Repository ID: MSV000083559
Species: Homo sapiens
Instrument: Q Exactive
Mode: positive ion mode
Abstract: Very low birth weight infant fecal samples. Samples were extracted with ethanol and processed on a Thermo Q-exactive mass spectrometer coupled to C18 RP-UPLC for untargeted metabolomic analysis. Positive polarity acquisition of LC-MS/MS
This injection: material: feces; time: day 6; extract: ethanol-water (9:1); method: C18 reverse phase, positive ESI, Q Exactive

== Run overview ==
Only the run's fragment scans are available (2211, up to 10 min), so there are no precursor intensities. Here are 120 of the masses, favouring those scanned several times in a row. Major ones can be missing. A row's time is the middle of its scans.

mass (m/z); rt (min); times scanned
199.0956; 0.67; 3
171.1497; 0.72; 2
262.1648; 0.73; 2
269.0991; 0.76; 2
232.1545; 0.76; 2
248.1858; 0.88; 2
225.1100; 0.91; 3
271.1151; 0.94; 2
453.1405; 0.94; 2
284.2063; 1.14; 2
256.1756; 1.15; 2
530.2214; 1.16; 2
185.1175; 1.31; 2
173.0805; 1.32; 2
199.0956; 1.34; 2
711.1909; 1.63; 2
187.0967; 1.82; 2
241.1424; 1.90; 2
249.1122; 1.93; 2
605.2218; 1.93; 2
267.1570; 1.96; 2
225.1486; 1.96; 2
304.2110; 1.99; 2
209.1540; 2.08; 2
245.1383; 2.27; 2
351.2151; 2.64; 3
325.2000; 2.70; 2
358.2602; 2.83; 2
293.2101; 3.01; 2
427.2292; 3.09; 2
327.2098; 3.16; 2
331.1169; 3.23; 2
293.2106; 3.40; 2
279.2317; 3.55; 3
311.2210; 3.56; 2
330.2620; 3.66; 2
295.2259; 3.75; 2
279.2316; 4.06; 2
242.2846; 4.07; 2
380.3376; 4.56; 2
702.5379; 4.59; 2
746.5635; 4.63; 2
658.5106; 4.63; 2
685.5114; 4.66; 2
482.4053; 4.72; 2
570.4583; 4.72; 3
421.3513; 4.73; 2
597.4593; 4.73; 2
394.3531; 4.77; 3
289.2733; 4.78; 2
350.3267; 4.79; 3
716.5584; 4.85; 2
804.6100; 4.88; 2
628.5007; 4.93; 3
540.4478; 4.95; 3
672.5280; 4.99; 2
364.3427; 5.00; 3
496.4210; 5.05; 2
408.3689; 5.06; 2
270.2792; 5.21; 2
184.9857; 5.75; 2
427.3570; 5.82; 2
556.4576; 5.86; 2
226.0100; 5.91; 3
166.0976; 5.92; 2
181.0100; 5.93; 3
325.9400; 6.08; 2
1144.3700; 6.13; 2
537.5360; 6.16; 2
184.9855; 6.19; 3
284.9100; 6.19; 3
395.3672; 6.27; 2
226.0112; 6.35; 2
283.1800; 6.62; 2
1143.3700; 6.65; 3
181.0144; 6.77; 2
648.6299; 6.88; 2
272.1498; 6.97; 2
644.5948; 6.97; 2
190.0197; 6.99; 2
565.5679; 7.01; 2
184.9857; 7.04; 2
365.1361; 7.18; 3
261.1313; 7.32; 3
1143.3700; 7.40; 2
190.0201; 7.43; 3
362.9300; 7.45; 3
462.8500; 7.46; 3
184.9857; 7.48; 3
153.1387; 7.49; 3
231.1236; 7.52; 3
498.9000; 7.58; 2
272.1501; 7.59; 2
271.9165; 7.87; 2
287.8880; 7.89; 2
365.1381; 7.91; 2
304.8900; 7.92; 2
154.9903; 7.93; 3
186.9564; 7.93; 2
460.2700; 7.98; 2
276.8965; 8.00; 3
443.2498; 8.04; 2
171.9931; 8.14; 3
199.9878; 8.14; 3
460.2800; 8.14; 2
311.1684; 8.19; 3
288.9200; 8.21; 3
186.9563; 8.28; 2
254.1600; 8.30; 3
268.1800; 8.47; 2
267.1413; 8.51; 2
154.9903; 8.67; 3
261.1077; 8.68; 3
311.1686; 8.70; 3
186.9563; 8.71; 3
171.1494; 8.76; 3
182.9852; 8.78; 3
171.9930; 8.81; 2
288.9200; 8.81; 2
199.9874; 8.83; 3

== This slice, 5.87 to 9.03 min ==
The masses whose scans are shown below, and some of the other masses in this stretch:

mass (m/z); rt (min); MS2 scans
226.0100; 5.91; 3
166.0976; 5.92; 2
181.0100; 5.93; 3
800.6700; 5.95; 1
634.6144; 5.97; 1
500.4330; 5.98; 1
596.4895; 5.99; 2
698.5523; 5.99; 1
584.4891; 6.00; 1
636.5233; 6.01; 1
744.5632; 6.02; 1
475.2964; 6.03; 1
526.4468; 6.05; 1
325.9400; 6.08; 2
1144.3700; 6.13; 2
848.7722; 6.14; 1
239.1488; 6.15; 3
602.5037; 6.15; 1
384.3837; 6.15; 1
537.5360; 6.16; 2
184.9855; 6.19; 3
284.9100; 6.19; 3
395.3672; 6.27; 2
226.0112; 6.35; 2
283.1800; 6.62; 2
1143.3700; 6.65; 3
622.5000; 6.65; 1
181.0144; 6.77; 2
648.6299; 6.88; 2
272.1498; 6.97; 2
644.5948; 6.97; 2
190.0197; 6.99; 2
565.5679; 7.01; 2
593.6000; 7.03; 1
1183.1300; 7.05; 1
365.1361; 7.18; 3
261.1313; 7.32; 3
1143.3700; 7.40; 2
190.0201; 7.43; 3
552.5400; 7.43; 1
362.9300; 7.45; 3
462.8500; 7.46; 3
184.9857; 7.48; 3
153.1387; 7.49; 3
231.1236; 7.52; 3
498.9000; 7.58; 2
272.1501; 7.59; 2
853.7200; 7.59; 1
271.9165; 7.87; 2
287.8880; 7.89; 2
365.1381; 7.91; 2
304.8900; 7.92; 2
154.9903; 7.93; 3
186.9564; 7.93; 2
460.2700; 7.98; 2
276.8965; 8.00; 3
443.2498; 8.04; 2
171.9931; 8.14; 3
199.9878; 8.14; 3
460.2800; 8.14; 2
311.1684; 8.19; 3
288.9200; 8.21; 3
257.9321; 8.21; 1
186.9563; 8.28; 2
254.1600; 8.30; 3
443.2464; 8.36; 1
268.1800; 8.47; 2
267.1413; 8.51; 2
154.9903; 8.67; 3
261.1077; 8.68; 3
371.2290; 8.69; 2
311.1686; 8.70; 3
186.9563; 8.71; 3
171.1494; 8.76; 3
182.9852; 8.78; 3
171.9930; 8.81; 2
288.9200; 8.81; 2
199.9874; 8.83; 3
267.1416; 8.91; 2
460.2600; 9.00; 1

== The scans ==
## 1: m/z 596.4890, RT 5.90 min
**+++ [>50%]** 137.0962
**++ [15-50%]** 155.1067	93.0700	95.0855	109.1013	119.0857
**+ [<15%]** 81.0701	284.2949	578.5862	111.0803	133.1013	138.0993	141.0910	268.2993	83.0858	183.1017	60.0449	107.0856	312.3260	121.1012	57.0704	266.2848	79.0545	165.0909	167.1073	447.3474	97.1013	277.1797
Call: Likely formula C35H62O6 ([M+NH4]+, ion C35H66NO6+). This scan alone may not settle the call. Confidence 0.87.

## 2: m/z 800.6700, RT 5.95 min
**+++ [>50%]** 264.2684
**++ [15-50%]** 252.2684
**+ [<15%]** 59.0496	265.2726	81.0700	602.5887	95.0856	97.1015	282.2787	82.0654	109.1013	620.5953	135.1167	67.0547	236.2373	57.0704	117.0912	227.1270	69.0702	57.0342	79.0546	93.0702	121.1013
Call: By mass alone: 97.1015 C7H13+, 95.0856 C7H11+, 81.0700 C6H9+, 59.0496 C3H7O+.

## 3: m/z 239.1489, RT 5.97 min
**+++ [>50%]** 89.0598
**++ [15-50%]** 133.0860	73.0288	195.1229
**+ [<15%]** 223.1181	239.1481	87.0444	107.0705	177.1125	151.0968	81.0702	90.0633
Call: Assigned product ions: 223.1181 C9H19O6+, 195.1229 C8H19O5+, 133.0860 C6H13O3+, 89.0598 C4H9O2+, 87.0444 C4H7O2+, 73.0288 C3H5O2+. Likely pentaethylene glycol, OCCOCCOCCOCCOCCO (C10H22O6, [M+H]+). Confidence 0.88.
Structure candidates for C10H22O6 [M+H]+, most likely first:
pentaethylene glycol, OCCOCCOCCOCCOCCO (0.88)
other (0.12)

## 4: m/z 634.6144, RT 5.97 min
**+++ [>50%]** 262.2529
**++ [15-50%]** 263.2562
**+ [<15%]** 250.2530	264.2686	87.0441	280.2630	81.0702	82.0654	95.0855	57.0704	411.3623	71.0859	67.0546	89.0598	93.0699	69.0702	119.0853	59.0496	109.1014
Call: Assigned product ions: 280.2630 C18H34NO+, 264.2686 C18H34N+, 262.2529 C18H32N+, 250.2530 C17H32N+, 87.0441 C4H7O2+, 81.0702 C6H9+. A weak lead: Cer 41:2;O2, C41H79NO3, [M+H]+. Confidence 0.63.

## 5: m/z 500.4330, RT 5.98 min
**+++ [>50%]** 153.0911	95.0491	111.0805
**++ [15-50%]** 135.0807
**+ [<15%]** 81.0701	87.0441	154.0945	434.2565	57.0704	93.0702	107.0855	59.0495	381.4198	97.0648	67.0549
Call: Tentative formulas, best first: C29H58NO5+, score 0.63. Assuming C29H58NO5+: assigned product ions: 153.0911 C9H13O2+, 111.0805 C7H11O+, 95.0491 C6H7O+.

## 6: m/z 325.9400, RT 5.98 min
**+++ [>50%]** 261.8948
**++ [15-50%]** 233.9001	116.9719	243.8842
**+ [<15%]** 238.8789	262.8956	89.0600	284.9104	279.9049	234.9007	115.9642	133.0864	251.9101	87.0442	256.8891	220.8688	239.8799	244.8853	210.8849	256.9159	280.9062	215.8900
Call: Likely inorganic or metal-containing ion. Confidence 0.80.

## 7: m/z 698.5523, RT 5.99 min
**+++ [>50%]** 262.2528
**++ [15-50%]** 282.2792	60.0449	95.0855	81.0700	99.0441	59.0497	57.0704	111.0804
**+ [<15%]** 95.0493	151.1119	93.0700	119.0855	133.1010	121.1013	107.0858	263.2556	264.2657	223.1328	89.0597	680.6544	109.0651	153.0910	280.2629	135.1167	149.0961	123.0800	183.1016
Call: Ion formula probably C40H76NO8+. This scan alone may not settle the call. Confidence 0.62.

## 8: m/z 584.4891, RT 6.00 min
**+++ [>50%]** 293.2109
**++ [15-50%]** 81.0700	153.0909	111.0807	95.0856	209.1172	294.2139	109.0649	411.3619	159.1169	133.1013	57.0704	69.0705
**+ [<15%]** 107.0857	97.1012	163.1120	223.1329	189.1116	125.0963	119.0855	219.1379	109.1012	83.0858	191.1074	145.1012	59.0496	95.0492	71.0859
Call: Tentative formulas, best first: C34H66NO6+, score 0.70. The first would be C34H62O6 as [M+NH4]+. Assuming C34H66NO6+: assigned product ions: 293.2109 C18H29O3+, 81.0700 C6H9+.

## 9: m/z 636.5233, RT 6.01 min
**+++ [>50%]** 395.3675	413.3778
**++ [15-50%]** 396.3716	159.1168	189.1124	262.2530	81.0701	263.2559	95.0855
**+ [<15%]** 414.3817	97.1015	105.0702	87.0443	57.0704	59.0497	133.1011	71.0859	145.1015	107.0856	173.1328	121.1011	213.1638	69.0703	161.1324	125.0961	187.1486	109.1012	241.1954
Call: Assigned product ions: 413.3778 C29H49O+, 189.1124 C9H17O4+, 159.1168 C12H15+. Ion formula probably C38H70NO6+. Confidence 0.81.

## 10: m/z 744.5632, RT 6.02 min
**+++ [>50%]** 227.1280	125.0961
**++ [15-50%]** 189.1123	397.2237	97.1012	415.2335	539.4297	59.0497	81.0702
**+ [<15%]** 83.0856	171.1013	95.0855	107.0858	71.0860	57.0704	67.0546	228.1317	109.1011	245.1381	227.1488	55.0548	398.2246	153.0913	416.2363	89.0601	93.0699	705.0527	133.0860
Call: Fragments: 227.1280 C12H19O4+, 125.0961 C8H13O+. Ion formula probably C41H78NO10+.

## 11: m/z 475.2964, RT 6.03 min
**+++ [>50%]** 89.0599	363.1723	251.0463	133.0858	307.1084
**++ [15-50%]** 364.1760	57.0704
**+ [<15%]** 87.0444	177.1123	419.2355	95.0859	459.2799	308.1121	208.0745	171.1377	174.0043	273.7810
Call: Assigned ions: 363.1723 C20H28O4P+, 251.0463 C12H12O4P+. Likely formula C28H43O4P ([M+H]+, ion C28H44O4P+). Confidence 0.83.

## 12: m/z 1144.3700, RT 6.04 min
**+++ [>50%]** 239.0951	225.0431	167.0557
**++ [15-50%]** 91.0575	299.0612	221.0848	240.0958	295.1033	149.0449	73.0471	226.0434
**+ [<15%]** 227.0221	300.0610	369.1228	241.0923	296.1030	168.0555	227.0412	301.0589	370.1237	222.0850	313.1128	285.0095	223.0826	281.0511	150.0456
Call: Likely siloxane background ion. Confidence 0.95.

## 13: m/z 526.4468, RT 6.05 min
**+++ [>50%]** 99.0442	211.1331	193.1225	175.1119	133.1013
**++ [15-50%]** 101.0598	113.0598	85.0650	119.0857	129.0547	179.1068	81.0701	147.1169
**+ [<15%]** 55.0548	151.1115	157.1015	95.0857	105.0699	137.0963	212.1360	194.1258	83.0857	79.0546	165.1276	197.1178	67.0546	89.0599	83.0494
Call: Tentative formulas, best first: C31H60NO5+, score 0.78. By mass alone: 147.1169 C11H15+, 133.1013 C10H13+, 119.0857 C9H11+, 81.0701 C6H9+, 55.0548 C4H7+.

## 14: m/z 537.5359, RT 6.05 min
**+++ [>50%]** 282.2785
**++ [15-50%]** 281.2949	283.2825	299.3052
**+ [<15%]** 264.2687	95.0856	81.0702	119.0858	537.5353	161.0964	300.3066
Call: Fragments: 299.3052 C18H39N2O+, 282.2785 C18H36NO+, 281.2949 C18H37N2+, 264.2687 C18H34N+, 95.0856 C7H11+, 81.0702 C6H9+. [M+H]+ of C34H68N2O2; a weak lead is N-[2-(hexadecanoylamino)ethyl]hexadecanamide, CCCCCCCCCCCCCCCC(=O)NCCNC(=O)CCCCCCCCCCCCCCC or something close to it. Confidence 0.70.

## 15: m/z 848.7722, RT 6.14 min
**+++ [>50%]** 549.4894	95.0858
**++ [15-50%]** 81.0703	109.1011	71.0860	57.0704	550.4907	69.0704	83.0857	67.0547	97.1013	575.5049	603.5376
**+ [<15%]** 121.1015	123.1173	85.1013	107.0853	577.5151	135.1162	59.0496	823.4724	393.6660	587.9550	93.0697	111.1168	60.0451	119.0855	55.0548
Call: Lipid: TG 50:2 (C53H98O6, [M+NH4]+). Sum composition; the individual chains are not resolved.

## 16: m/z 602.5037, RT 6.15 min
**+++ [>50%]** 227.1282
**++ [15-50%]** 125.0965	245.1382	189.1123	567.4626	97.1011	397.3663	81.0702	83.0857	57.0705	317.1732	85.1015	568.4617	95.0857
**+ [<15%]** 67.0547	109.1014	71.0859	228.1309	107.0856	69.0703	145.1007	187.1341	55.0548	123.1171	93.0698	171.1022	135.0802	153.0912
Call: Fragment formulas: 227.1282 C12H19O4+, 125.0965 C8H13O+. Ion formula probably C34H68NO7+.

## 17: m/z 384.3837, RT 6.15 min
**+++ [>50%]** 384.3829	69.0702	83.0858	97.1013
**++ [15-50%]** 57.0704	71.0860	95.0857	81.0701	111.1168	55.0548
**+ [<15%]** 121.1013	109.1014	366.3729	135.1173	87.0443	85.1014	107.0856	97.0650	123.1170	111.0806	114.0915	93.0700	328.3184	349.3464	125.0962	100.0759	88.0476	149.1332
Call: Fragments: 83.0858 C6H11+, 69.0702 C5H9+. The ion is C24H50NO2+. Confidence 0.93.

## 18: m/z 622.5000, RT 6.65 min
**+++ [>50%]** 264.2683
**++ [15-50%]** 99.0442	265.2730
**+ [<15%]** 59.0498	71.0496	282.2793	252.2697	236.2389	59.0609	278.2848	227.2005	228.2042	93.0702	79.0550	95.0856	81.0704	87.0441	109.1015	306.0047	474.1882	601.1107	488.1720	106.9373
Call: Ion formula probably C35H69NNaO6+. Another ion of the same compound would help confirm this. Confidence 0.60.

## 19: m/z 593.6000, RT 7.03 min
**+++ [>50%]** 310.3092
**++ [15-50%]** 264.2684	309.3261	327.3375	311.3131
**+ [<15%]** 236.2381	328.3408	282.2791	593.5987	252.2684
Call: Assigned product ions: 310.3092 C20H40NO+, 264.2684 C18H34N+. Likely formula C38H76N2O2 ([M+H]+, ion C38H77N2O2+). Confidence 0.97.
Structure candidates for C38H76N2O2 [M+H]+, most likely first:
CCCCCCCCCCCCCCCCCC(=O)NCCNC(=O)CCCCCCCCCCCCCCCCC (0.43)
N-(2-aminoethyl)-N-octadecanoyloctadecanamide, CCCCCCCCCCCCCCCCCC(=O)N(CCN)C(=O)CCCCCCCCCCCCCCCCC (0.12)
other (0.45)

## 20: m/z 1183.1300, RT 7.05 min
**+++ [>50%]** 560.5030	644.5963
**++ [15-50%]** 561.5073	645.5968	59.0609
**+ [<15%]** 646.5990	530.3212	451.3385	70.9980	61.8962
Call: Ion formula probably C77H148NO6+. Some main peaks are unassigned, so the spectrum may be mixed.

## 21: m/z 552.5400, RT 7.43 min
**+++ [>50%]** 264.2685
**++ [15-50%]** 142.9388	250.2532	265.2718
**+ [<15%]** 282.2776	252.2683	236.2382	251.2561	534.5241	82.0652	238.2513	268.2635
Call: Assigned product ions: 264.2685 C18H34N+, 250.2532 C17H32N+. Lipid Cer 35:1;O2 (C35H69NO3, [M+H]+); chains and positions are not fixed. Confidence 0.98.

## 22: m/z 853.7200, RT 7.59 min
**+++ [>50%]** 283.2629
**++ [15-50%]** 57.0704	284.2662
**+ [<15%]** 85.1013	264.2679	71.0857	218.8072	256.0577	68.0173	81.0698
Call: By mass alone: 85.1013 C6H13+, 71.0857 C5H11+, 57.0704 C4H9+.

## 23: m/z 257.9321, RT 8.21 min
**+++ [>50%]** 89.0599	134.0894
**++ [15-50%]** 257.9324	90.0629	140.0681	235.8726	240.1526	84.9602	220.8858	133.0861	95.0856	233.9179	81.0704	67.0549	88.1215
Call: Unknown.

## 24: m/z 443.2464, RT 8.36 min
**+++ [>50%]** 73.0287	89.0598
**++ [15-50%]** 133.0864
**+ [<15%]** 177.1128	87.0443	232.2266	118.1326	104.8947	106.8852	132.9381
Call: Peaks explained: 177.1128 C8H17O4+, 133.0864 C6H13O3+, 89.0598 C4H9O2+, 73.0287 C3H5O2+. Likely formula C19H38O11 ([M+H]+, ion C19H39O11+). Confidence 0.76.
Structure candidates for C19H38O11 [M+H]+, most likely first:
O=COCCOCCOCCOCCOCCOCCOCCOCCOCCO (in silico) (0.17)
O=C(O)CCOCCOCCOCCOCCOCCOCCOCCOCCO (0.05)
other (0.78)

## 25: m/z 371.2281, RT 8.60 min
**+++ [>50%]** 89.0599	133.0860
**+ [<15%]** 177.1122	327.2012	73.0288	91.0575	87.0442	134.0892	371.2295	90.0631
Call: Peaks explained: 327.2012 C14H31O8+, 177.1122 C8H17O4+, 133.0860 C6H13O3+, 89.0599 C4H9O2+, 73.0288 C3H5O2+. The ion is C16H35O9+. Confidence 0.99. Class: Organooxygen compounds.

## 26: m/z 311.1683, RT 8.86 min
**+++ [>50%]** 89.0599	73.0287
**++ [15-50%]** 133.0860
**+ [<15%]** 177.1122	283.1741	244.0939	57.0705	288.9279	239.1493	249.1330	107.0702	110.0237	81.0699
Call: Likely formula C13H26O8 ([M+H]+, ion C13H27O8+). Confidence 0.98.
Structure candidates for C13H26O8 [M+H]+, most likely first:
O=COCCOCCOCCOCCOCCOCCO (0.50)
O=C(O)CCOCCOCCOCCOCCOCCO (0.03)
other (0.47)

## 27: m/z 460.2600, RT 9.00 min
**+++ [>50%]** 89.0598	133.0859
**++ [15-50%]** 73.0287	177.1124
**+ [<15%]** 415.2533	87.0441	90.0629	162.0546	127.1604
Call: By mass alone: 89.0598 C4H9O2+, 73.0287 C3H5O2+. Possible markers: 89.0598 (polyethylene glycol unit).

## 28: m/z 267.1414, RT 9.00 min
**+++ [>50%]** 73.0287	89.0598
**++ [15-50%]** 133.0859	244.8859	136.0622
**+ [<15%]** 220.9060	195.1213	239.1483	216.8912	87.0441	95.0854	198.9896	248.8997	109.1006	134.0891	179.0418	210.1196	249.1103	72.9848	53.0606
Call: By mass alone: 89.0598 C4H9O2+, 87.0441 C4H7O2+, 73.0287 C3H5O2+. Possible markers: 89.0598 (polyethylene glycol unit).

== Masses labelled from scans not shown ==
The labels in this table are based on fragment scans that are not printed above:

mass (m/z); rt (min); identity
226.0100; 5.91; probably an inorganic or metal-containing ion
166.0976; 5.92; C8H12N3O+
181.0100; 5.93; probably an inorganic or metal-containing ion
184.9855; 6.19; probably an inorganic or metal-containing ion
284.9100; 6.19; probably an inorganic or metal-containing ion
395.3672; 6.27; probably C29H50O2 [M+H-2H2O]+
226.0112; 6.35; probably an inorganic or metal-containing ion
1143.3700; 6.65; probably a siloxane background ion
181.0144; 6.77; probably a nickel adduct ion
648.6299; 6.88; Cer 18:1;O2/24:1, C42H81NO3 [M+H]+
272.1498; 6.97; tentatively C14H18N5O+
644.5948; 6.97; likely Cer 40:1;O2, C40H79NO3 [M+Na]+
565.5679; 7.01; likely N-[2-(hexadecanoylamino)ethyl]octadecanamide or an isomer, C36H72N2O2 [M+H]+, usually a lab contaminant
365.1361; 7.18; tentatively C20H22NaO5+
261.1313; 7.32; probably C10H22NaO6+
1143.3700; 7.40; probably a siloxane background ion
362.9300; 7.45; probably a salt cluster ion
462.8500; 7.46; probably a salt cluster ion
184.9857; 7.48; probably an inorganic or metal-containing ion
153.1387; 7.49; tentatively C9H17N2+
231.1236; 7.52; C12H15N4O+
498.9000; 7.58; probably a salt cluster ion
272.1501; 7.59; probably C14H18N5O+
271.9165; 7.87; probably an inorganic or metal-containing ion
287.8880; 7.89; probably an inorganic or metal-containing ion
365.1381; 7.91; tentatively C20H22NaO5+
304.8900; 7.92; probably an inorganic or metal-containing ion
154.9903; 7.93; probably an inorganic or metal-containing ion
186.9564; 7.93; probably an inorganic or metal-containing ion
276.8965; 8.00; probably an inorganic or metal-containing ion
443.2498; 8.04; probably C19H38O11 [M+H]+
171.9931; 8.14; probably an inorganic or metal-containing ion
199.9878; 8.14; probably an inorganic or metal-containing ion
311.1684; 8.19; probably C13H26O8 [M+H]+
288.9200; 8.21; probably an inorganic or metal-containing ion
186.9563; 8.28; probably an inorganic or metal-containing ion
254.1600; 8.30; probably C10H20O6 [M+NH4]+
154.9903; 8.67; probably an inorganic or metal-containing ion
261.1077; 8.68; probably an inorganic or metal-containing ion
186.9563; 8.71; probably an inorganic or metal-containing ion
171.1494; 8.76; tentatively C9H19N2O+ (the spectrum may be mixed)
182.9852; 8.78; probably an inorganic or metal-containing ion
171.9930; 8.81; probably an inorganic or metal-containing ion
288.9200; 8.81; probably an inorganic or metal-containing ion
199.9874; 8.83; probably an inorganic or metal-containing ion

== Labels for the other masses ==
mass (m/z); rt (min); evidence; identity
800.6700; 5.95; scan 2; not assigned
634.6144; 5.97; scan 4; tentatively Cer 41:2;O2, C41H79NO3 [M+H]+
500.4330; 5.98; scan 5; not assigned
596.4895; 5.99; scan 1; probably C35H62O6 [M+NH4]+
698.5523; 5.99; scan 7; tentatively C40H76NO8+
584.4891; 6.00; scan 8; not assigned
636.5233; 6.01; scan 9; tentatively C38H70NO6+
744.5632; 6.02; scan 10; tentatively C41H78NO10+
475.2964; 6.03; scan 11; probably C28H43O4P [M+H]+
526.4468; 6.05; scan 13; not assigned
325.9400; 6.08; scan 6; probably an inorganic or metal-containing ion
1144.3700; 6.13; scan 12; probably a siloxane background ion
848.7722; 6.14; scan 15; TG 50:2, C53H98O6 [M+NH4]+
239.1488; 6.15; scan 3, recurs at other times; likely pentaethylene glycol, C10H22O6 [M+H]+, usually a lab contaminant (perhaps background, or a peak's tail)
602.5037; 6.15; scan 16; tentatively C34H68NO7+
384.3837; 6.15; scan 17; C24H50NO2+
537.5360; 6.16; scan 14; tentatively N-[2-(hexadecanoylamino)ethyl]hexadecanamide or an isomer, C34H68N2O2 [M+H]+, usually a lab contaminant
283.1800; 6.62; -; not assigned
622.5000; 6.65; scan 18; tentatively C35H69NNaO6+
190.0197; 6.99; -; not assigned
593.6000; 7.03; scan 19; probably C38H76N2O2 [M+H]+
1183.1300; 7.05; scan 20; tentatively C77H148NO6+ (the spectrum may be mixed)
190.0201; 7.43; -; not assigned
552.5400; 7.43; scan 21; Cer 35:1;O2, C35H69NO3 [M+H]+
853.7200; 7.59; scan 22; not assigned
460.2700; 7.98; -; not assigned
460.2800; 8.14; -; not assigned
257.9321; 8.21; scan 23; not assigned
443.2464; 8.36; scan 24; probably C19H38O11 [M+H]+
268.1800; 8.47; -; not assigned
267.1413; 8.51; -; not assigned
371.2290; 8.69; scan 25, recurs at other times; C16H35O9+ (perhaps background, or a peak's tail)
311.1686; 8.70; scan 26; probably C13H26O8 [M+H]+
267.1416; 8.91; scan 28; not assigned
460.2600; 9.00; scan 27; not assigned